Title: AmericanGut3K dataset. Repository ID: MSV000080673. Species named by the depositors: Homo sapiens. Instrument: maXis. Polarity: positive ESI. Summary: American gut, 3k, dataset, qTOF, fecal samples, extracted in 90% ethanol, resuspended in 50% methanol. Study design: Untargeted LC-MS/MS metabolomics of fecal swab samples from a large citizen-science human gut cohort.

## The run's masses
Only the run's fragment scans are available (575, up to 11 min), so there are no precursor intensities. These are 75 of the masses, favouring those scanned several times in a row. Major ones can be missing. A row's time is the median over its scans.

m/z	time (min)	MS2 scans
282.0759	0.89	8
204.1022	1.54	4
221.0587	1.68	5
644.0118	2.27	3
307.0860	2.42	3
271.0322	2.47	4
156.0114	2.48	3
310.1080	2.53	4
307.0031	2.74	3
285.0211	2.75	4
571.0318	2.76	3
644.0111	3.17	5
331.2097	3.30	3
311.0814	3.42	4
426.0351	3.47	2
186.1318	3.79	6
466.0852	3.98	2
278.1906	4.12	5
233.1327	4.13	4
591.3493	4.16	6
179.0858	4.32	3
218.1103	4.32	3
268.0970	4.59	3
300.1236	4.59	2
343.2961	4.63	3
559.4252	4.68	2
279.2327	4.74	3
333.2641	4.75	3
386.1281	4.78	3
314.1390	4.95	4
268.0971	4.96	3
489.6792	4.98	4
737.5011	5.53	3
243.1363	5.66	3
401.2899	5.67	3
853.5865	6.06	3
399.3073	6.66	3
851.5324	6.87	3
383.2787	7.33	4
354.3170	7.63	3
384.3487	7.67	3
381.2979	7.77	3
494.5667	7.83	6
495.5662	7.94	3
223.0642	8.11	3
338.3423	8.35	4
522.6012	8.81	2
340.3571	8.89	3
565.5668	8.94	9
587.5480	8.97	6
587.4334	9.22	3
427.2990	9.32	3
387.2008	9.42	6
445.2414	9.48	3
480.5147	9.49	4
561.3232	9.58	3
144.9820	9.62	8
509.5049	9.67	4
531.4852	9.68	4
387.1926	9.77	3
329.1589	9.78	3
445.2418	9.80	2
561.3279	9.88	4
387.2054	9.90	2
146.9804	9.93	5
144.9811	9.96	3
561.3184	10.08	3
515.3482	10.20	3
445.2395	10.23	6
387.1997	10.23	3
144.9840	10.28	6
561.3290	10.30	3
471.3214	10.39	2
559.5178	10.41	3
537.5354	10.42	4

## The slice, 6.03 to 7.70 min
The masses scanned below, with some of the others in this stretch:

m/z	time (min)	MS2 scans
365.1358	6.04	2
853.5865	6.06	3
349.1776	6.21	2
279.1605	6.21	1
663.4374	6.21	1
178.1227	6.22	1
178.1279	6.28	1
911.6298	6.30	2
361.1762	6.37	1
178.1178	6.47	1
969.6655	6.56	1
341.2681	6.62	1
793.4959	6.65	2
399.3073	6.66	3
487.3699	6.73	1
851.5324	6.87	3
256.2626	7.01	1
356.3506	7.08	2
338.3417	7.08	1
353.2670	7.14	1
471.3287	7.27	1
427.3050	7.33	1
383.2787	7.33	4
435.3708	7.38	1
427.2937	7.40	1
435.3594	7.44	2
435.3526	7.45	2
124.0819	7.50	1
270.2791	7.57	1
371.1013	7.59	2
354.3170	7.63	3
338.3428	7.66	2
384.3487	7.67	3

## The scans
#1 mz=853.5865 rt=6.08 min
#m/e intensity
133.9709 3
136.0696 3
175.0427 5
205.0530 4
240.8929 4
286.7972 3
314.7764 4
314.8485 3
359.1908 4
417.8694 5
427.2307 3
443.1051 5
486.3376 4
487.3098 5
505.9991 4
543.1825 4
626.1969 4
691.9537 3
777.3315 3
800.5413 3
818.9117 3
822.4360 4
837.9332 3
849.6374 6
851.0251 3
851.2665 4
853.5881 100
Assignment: Tentative composition C42H86NaO15+. Another ion of the same compound would help confirm this.

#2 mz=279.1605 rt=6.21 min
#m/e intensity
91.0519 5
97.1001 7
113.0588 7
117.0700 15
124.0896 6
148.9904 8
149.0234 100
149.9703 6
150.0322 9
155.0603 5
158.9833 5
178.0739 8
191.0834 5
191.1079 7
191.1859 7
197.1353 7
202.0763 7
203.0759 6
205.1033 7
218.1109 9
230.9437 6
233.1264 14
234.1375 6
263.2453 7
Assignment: Ion C16H23O4+, likely [M+H]+ of C16H22O4; structure open. A better scan would help confirm this. (p = 0.74).
Possible structures for C16H22O4 [M+H]+ (probability): Dibutyl phthalate, CCCCOC(=O)c1ccccc1C(=O)OCCCC (24%) | Diisobutyl phthalate, CC(C)COC(=O)c1ccccc1C(=O)OCC(C)C (3%) | none of these (73%)
Fragment ions: 149.0234 = C8H5O3+ | 117.0700 = C9H9+ | 113.0588 = C6H9O2+ | 97.1001 = C7H13+

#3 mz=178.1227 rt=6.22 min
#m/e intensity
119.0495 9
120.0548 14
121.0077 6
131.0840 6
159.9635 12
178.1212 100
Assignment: Tentative composition C11H16NO+.

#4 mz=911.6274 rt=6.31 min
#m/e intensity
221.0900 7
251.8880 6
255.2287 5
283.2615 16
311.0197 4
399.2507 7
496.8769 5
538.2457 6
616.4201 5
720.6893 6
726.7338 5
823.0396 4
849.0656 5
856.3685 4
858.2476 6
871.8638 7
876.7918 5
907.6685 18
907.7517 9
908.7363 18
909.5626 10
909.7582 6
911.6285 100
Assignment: Ion formula C45H92NaO16+; adduct and structure open. Another ion of the same compound would help confirm this.

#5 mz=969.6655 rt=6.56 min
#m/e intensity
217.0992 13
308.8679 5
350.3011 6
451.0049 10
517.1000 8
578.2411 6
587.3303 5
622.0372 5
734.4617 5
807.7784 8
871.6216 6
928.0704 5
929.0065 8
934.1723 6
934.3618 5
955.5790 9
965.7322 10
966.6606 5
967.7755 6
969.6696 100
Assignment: Tentative composition C48H98NaO17+. Another ion of the same compound would help confirm this.

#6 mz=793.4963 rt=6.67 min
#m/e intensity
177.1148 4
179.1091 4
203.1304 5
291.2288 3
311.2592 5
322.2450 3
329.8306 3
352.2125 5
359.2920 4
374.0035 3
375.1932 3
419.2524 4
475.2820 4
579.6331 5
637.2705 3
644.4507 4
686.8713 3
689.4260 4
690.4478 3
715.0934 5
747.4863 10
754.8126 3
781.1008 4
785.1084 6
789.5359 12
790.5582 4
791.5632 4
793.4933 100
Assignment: Tentative composition C38H74NaO15+. Another ion of the same compound would help confirm this.

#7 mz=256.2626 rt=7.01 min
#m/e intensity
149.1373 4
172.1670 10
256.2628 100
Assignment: Tentative composition C16H34NO+. A better scan would help confirm this.

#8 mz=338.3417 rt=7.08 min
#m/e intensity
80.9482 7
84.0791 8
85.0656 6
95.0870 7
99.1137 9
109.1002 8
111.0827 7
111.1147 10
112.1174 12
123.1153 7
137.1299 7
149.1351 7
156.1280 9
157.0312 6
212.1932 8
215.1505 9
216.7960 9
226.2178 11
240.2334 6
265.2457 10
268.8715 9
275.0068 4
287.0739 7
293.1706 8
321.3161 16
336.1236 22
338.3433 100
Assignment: Tentative composition C22H44NO+.

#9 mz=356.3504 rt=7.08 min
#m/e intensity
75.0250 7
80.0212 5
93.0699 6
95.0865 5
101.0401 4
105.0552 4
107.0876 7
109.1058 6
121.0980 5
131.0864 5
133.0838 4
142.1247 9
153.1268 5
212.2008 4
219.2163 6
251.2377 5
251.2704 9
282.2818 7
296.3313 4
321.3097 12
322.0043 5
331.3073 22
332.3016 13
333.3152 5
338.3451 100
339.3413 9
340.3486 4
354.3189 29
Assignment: Ion formula C22H46NO2+; adduct and structure open. A better scan would help confirm this.

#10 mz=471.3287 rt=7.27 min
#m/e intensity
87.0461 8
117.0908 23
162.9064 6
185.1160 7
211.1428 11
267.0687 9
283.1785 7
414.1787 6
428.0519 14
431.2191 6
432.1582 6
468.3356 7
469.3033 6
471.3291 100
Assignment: Tentative composition C24H48NaO7+. Another ion of the same compound would help confirm this.

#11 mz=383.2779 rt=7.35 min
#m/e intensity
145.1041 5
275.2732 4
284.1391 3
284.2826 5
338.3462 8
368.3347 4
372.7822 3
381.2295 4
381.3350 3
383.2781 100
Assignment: Tentative composition C22H39O5+. A better scan would help confirm this.

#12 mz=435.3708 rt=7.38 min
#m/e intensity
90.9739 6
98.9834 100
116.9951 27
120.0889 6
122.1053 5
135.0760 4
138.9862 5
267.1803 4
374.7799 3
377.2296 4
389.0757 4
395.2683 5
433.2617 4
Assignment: Tentative composition C24H51O6+. A better scan would help confirm this. Some main peaks are unassigned, so the spectrum may be mixed.

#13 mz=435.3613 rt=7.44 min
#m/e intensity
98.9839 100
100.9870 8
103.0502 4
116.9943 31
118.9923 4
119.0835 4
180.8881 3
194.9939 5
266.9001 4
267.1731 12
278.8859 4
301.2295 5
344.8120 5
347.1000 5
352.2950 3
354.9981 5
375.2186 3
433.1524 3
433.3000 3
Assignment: Tentatively Tris(2-ethylhexyl)phosphate, CCCCC(CC)COP(=O)(OCC(CC)CCCC)OCC(CC)CCCC (C24H51O4P, [M+H]+). (p = 0.65). Class: Organic phosphoric acids and derivatives.
Possible structures for C24H51O4P [M+H]+ (probability): Tris(2-ethylhexyl)phosphate, CCCCC(CC)COP(=O)(OCC(CC)CCCC)OCC(CC)CCCC (65%) | dodecyl dihexyl phosphate, CCCCCCCCCCCCOP(=O)(OCCCCCC)OCCCCCC (5%) | none of these (30%)
Fragment ions: 267.1731 = C12H28O4P+ | 98.9839 = H4O4P+

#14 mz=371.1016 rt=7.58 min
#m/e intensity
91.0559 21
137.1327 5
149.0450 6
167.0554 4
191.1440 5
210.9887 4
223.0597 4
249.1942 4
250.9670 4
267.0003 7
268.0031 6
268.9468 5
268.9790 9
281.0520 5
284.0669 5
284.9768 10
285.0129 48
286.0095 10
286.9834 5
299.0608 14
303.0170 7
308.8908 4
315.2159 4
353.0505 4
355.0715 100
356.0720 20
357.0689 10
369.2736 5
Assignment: Likely siloxane background ion. (p = 0.95)

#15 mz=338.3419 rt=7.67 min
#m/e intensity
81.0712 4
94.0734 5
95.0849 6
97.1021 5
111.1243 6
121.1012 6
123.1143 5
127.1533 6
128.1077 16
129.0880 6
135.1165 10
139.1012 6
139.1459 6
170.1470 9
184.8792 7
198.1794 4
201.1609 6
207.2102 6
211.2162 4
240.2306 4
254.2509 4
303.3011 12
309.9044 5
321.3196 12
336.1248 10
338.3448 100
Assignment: Fragments with one fitting formula: 135.1165 C10H15+, 128.1077 C7H14NO+, 121.1012 C9H13+, 95.0849 C7H11+.

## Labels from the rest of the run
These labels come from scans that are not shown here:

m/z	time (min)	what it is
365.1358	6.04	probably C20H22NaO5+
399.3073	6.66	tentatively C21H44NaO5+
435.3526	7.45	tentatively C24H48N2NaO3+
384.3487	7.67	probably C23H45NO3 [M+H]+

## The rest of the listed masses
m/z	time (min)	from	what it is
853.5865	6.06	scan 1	tentatively C42H86NaO15+
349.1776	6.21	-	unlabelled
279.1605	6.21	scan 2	probably C16H22O4 [M+H]+
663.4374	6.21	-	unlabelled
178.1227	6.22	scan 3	tentatively C11H16NO+
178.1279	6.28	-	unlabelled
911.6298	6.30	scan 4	probably C45H92NaO16+
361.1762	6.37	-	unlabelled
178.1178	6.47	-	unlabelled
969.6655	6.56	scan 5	tentatively C48H98NaO17+
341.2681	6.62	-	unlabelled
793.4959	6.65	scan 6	tentatively C38H74NaO15+
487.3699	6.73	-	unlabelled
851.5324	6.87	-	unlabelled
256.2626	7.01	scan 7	tentatively C16H34NO+
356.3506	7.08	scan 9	probably C22H46NO2+
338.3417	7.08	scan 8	tentatively C22H44NO+
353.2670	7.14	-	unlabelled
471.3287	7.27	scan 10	tentatively C24H48NaO7+
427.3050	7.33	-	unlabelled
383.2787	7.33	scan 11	tentatively C22H39O5+
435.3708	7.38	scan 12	tentatively C24H51O6+ (the spectrum may be mixed)
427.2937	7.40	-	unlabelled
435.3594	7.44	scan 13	tentatively Tris(2-ethylhexyl)phosphate, C24H51O4P [M+H]+, usually a lab contaminant
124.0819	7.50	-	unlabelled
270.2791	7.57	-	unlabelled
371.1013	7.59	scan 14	probably a siloxane background ion
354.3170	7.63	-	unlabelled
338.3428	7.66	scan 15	unlabelled